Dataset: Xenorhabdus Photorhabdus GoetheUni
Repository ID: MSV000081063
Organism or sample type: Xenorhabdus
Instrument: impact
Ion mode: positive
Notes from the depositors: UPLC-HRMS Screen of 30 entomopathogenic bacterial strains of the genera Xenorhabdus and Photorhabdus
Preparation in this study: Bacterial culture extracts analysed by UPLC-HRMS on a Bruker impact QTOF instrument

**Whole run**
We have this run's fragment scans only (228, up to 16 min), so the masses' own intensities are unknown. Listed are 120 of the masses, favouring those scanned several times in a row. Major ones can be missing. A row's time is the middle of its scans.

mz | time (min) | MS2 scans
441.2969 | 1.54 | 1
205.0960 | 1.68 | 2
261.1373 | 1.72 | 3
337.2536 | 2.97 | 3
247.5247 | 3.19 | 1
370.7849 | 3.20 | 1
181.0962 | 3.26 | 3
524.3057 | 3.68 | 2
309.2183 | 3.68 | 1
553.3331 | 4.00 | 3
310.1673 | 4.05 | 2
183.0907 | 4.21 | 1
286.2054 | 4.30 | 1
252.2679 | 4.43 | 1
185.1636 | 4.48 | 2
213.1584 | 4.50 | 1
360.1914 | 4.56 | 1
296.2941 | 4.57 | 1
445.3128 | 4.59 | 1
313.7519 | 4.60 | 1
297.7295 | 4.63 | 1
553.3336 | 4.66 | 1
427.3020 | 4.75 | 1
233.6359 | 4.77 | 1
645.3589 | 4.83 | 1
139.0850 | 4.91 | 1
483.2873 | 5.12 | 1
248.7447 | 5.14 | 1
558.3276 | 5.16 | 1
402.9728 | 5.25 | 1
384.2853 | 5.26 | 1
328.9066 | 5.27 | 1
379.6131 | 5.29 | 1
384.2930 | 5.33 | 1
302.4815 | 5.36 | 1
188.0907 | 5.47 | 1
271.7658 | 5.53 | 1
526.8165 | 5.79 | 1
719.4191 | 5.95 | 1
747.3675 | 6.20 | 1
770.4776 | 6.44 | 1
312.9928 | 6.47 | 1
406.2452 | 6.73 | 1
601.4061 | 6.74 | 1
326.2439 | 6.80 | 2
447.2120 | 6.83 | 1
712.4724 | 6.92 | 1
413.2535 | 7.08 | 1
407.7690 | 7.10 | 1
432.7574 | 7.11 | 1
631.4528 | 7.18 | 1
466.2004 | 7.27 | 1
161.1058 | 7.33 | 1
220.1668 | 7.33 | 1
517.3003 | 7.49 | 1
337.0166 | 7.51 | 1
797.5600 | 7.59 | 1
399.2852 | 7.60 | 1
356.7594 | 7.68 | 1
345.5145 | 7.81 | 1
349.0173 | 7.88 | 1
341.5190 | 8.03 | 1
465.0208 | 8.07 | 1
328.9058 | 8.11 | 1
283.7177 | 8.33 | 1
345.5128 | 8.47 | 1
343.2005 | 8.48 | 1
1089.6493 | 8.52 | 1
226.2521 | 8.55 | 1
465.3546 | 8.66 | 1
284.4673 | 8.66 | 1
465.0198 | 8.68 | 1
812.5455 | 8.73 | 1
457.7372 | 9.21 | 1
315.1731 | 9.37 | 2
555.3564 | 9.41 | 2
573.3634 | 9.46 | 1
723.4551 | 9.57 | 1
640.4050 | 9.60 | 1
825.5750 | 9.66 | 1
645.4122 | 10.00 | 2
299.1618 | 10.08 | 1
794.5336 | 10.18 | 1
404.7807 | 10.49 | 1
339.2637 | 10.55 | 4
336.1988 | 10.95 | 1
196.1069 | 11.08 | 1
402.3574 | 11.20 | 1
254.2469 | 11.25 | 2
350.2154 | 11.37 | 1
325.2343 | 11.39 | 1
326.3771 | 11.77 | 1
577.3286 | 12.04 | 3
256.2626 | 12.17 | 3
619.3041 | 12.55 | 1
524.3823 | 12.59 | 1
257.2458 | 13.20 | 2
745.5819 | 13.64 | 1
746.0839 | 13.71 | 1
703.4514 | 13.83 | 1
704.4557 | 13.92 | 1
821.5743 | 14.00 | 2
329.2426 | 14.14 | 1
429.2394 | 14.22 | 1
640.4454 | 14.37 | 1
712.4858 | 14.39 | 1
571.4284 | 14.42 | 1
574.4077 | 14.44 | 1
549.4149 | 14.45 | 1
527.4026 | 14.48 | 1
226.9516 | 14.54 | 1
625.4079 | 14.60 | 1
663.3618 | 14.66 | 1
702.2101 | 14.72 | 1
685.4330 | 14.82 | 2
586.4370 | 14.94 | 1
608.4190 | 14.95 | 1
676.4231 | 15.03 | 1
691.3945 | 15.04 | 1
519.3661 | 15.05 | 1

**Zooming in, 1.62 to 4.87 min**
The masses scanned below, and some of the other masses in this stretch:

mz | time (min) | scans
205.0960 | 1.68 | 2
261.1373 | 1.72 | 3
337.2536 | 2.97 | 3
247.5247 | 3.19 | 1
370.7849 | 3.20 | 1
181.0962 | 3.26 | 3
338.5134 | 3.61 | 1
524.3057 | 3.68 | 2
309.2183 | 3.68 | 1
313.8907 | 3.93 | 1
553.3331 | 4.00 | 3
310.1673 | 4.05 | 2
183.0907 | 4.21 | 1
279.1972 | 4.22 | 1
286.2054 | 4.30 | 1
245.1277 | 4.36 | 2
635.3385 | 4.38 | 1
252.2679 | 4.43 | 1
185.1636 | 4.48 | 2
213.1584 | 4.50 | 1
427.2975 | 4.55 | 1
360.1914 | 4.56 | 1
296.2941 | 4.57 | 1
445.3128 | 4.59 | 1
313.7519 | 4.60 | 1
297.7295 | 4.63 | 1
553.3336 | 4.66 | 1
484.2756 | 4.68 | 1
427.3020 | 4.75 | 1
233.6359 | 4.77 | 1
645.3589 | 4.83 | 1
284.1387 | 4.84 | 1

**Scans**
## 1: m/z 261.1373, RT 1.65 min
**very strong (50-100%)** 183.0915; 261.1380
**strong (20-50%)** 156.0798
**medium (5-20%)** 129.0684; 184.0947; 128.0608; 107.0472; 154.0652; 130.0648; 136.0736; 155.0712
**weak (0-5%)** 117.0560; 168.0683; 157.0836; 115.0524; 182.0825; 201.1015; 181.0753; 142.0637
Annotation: Tentatively 2,5-dibenzylpyrazine, c1ccc(Cc2cnc(Cc3ccccc3)cn2)cc1 or a related isomer (C18H16N2, [M+H]+). Confidence 0.58.
Peaks:
  261.1380: C18H17N2+ (precursor)
  183.0915: C12H11N2+ (loss of C6H6)
  156.0798: C11H10N+
  154.0652: C11H8N+
  130.0648: C9H8N+
  129.0684: C10H9+
Candidates for C18H16N2 [M+H]+, with the chance of each:
  0.18 2,5-dibenzylpyrazine, c1ccc(Cc2cnc(Cc3ccccc3)cn2)cc1
  0.04 4,6-dibenzylpyrimidine, c1ccc(Cc2cc(Cc3ccccc3)ncn2)cc1
  0.78 something else

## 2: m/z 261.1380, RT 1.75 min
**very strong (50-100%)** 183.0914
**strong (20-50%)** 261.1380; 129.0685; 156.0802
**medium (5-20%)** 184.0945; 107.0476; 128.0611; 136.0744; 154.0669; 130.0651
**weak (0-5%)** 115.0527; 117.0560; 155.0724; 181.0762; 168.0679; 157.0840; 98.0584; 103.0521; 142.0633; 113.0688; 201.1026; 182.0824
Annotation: Tentatively 2,5-dibenzylpyrazine, c1ccc(Cc2cnc(Cc3ccccc3)cn2)cc1 or a related isomer (C18H16N2, [M+H]+). Confidence 0.57.
Peaks:
  261.1380: C18H17N2+ (precursor)
  183.0914: C12H11N2+ (loss of C6H6)
  156.0802: C11H10N+
  130.0651: C9H8N+
  129.0685: C10H9+
  115.0527: C9H7+
Candidates for C18H16N2 [M+H]+, with the chance of each:
  0.18 2,5-dibenzylpyrazine, c1ccc(Cc2cnc(Cc3ccccc3)cn2)cc1
  0.04 4,6-dibenzylpyrimidine, c1ccc(Cc2cc(Cc3ccccc3)ncn2)cc1
  0.78 something else

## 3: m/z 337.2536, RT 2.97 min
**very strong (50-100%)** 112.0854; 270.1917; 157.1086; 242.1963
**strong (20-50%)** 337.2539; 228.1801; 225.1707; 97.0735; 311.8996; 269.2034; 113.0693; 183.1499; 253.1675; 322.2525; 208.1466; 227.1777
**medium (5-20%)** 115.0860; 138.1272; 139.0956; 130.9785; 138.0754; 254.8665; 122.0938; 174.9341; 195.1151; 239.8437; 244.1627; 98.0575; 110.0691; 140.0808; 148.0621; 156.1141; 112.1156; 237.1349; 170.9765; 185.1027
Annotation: Fragments with one fitting formula: 138.1272 C9H16N+, 115.0860 C5H11N2O+. Formula: undetermined. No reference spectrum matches.

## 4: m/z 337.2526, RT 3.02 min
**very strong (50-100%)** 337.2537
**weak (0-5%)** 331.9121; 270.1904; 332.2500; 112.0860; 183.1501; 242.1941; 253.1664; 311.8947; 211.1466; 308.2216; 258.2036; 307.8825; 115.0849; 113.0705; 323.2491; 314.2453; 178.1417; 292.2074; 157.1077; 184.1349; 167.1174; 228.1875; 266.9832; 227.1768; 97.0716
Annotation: Fragments with one fitting formula: 115.0849 C5H11N2O+, 113.0705 C5H9N2O+. Formula: undetermined. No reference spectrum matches.

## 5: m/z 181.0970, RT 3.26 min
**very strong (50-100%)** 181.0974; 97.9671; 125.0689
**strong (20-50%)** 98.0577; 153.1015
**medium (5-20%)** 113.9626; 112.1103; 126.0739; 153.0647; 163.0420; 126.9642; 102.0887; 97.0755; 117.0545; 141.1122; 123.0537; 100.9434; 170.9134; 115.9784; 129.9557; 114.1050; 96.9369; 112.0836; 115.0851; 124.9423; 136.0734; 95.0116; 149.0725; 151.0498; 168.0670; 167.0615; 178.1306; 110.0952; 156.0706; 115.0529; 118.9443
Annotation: Best ion formula, uncertain: C9H13N2O2+. A better scan would help confirm this.

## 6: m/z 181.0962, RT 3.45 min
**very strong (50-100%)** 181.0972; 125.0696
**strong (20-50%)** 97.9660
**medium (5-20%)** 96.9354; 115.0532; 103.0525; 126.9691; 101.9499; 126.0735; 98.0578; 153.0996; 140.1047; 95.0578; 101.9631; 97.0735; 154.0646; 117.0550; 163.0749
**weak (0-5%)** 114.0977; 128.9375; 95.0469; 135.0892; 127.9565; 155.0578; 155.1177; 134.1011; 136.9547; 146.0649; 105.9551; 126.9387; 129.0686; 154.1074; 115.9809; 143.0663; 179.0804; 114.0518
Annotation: Best ion formula, uncertain: C9H13N2O2+. Confidence 0.77.
Peaks:
  181.0972: C9H13N2O2+ (precursor)
  153.0996: C8H13N2O+ (loss of CO)
  135.0892: C8H11N2+ (loss of CH2O2)
  125.0696: C6H9N2O+ (loss of C3H4O)
  103.0525: C8H7+ (loss of CH6N2O2)
  98.0578: C5H8NO+ (loss of C4H5NO)
  97.0735: C5H9N2+ (loss of C4H4O2)
  95.0578: C5H7N2+ (loss of C4H6O2)
  95.0469: C6H7O+ (loss of C3H6N2O)

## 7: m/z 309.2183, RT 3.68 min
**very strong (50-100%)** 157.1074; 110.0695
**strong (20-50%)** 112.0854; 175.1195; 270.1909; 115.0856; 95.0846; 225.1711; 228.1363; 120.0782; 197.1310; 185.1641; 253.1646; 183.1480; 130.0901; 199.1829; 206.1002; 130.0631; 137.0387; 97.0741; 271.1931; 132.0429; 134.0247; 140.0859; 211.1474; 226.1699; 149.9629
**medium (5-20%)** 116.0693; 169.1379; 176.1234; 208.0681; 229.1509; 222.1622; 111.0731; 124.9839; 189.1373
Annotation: Fragments with one fitting formula: 116.0693 C5H10NO2+, 115.0856 C5H11N2O+. Formula: undetermined. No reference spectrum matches.

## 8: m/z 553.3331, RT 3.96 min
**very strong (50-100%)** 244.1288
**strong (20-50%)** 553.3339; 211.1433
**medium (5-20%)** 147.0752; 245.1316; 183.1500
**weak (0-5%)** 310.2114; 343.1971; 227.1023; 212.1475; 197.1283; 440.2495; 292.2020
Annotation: Tentatively CC(C)CC(N)C(=O)N1CCCC1C(=O)NC(C(=O)N1CCCC1C(=O)NC(CCC(N)=O)C(=O)O)C(C)C or a related isomer (C26H44N6O7, [M+H]+). Confidence 0.54.
Peaks:
  553.3339: C26H45N6O7+ (precursor)
  211.1433: C11H19N2O2+
  147.0752: C5H11N2O3+

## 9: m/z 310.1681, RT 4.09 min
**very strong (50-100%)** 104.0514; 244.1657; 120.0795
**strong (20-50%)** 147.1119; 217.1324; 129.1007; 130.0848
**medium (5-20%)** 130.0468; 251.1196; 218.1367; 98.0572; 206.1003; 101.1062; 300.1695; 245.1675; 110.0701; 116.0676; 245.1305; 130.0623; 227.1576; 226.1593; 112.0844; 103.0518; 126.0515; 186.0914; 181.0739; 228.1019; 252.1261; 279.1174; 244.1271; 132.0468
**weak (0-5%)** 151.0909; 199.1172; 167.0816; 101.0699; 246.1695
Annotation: Fragments with one fitting formula: 116.0676 C5H10NO2+, 101.1062 C5H13N2+. Candidate ion formulas, none certain: C14H24N5OS+ 0.11. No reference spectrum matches.

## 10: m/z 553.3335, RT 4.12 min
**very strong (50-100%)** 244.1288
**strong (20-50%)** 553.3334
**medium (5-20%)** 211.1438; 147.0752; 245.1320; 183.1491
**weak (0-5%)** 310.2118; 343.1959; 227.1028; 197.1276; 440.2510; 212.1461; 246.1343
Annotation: Tentatively CC(C)CC(N)C(=O)N1CCCC1C(=O)NC(C(=O)N1CCCC1C(=O)NC(CCC(N)=O)C(=O)O)C(C)C or a related isomer (C26H44N6O7, [M+H]+). Confidence 0.54.
Peaks:
  553.3334: C26H45N6O7+ (precursor)
  183.1491: C10H19N2O+
  147.0752: C5H11N2O3+

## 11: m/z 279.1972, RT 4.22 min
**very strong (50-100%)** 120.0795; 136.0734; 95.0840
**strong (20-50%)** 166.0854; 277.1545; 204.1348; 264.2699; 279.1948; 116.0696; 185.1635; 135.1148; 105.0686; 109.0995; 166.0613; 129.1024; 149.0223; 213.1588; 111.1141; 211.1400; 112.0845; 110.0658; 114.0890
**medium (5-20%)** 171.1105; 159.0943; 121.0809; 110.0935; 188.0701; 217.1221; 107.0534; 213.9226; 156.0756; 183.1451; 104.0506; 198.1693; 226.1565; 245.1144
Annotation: Formula: undetermined. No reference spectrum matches.

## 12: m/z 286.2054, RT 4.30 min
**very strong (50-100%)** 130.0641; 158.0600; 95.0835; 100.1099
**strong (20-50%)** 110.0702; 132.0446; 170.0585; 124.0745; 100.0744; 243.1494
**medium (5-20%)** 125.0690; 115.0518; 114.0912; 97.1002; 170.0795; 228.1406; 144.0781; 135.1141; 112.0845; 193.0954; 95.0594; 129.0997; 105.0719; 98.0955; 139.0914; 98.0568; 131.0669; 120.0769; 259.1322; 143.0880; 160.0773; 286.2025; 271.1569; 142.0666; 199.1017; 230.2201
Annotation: Fragments with one fitting formula: 100.1099 C6H14N+, 98.0955 C6H12N+, 97.1002 C7H13+. Formula: undetermined. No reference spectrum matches.

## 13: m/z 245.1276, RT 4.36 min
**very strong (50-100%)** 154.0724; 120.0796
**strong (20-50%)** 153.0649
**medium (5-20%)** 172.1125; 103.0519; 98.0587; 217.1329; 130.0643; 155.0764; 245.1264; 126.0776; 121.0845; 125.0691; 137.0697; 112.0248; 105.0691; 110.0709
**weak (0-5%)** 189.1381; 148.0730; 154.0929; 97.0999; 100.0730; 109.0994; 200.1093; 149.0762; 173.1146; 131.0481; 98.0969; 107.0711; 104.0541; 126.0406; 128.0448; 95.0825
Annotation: Ion formula C14H17N2O2+; adduct and structure open. Confidence 1.00.
Peaks:
  245.1264: C14H17N2O2+ (precursor)
  217.1329: C13H17N2O+ (loss of CO)
  189.1381: C12H17N2+ (loss of C2O2)
  153.0649: C7H9N2O2+ (loss of C7H8)
  137.0697: C7H9N2O+
  130.0643: C9H8N+
  125.0691: C6H9N2O+
  120.0796: C8H10N+
  105.0691: C8H9+
  103.0519: C8H7+
  98.0587: C5H8NO+

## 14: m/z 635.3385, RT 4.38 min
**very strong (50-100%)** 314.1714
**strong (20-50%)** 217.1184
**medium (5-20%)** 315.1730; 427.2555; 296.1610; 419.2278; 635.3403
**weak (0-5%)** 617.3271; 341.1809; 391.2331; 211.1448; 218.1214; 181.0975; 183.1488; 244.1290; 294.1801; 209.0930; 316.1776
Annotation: Ion C30H47N6O9+, likely [M+H]+ of C30H46N6O9; structure open. Confidence 0.91.
Peaks:
  635.3403: C30H47N6O9+ (precursor)
  617.3271: C30H45N6O8+ (loss of H2O)
Candidates for C30H46N6O9 [M+H]+, with the chance of each:
  0.13 CC(C)CC(NC(=O)C1CCCN1C(=O)C1CCC(=O)N1)C(=O)N1CCCC1C(=O)N1CCCC1C(=O)NC(C(=O)O)C(C)O (in silico)
  0.03 CCC(C)C(NC(=O)C1CCCN1C(=O)C1CCC(=O)N1)C(=O)N1CCCC1C(=O)N1CCCC1C(=O)NC(C(=O)O)C(C)O (in silico)
  0.84 something else

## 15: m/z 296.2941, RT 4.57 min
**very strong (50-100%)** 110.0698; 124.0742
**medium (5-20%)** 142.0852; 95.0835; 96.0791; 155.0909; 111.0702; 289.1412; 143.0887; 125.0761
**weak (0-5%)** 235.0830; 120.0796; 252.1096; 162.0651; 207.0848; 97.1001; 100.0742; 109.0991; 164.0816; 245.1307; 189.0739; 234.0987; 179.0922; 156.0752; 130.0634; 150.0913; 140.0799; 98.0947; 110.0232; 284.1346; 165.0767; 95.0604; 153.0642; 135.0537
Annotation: Candidate ion formulas, none certain: C19H38NO+ 0.81. The first would be C19H37NO as [M+H]+. Assuming C19H38NO+: assigned product ions: 96.0791 C6H10N+, 95.0835 C7H11+. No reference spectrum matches.

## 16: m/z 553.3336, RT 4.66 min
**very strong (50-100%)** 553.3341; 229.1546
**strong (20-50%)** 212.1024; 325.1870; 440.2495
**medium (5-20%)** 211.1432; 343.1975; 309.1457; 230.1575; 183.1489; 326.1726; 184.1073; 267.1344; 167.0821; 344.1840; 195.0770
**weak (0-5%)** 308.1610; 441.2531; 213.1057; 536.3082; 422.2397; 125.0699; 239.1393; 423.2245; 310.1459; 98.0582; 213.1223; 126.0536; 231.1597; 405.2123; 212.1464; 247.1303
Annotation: Ion C26H45N6O7+, likely [M+H]+ of C26H44N6O7; structure open. Confidence 1.00.
Peaks:
  553.3341: C26H45N6O7+ (precursor)
  344.1840: C20H26NO4+
  325.1870: C15H25N4O4+
  309.1457: C9H21N6O6+
  308.1610: C15H22N3O4+
  211.1432: C11H19N2O2+
  184.1073: C8H14N3O2+
  183.1489: C10H19N2O+
  167.0821: C13H11+

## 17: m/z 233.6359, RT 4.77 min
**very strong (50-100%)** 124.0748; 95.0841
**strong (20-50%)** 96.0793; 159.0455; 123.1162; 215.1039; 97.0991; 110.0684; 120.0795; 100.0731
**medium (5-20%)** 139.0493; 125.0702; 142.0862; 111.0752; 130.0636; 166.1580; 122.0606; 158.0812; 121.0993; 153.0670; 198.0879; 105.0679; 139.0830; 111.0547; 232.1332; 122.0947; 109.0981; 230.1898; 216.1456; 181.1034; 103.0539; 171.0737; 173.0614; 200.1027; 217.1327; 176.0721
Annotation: Formula: undetermined. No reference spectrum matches.

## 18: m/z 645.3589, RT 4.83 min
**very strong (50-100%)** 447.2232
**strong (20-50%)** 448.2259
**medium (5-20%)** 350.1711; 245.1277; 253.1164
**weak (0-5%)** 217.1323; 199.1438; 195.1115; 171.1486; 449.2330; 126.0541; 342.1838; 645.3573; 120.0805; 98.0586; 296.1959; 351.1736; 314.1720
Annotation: Ion C32H49N6O8+, likely [M+H]+ of C32H48N6O8; structure open. Confidence 0.99.
Peaks:
  645.3573: C32H49N6O8+ (precursor)
  447.2232: C22H31N4O6+
  217.1323: C13H17N2O+
  199.1438: C10H19N2O2+
  195.1115: C10H15N2O2+
Candidates for C32H48N6O8 [M+H]+, with the chance of each:
  0.09 CC(C)C(N)C(=O)NC(C(=O)N1CCCC1C(=O)N1CCCC1C(=O)NC(Cc1ccccc1)C(=O)NC(CO)C(=O)O)C(C)C (in silico)
  0.05 CCC(N)C(=O)NC(C(=O)N1CCCC1C(=O)N1CCCC1C(=O)NC(Cc1ccccc1)C(=O)NC(CO)C(=O)O)C(C)CC (in silico)
  0.86 something else

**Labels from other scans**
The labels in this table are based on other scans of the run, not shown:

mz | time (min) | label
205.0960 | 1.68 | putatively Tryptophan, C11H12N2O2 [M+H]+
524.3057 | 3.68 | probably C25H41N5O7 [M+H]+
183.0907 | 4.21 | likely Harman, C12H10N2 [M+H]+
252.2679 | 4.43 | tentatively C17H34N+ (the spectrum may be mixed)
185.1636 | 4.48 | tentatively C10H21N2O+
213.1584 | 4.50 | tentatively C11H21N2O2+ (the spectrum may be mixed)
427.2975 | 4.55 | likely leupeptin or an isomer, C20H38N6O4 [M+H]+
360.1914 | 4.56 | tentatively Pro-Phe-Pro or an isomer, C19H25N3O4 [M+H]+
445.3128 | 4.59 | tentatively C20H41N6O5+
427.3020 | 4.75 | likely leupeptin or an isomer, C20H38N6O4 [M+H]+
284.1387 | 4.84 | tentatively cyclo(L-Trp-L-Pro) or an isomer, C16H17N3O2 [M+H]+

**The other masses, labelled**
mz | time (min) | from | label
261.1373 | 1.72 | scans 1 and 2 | tentatively 2,5-dibenzylpyrazine or an isomer, C18H16N2 [M+H]+
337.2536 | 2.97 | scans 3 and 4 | no label
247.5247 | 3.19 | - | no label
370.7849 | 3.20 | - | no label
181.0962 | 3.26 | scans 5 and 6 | tentatively C9H13N2O2+
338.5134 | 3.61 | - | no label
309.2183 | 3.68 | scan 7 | no label
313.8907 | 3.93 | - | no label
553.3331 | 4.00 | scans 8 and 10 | tentatively CC(C)CC(N)C(=O)N1CCCC1C(=O)NC(C(=O)N1CCCC1C(=O)NC(CCC(N)=O)C(=O)O)C(C)C or an isomer, C26H44N6O7 [M+H]+
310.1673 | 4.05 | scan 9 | no label
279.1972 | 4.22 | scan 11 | no label
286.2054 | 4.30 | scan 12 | no label
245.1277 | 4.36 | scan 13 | C14H17N2O2+
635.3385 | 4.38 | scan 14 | probably C30H46N6O9 [M+H]+
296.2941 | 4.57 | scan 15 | no label
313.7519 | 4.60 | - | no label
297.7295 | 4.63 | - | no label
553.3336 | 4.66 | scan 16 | probably C26H44N6O7 [M+H]+
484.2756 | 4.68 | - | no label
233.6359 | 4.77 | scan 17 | no label
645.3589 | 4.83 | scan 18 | probably C32H48N6O8 [M+H]+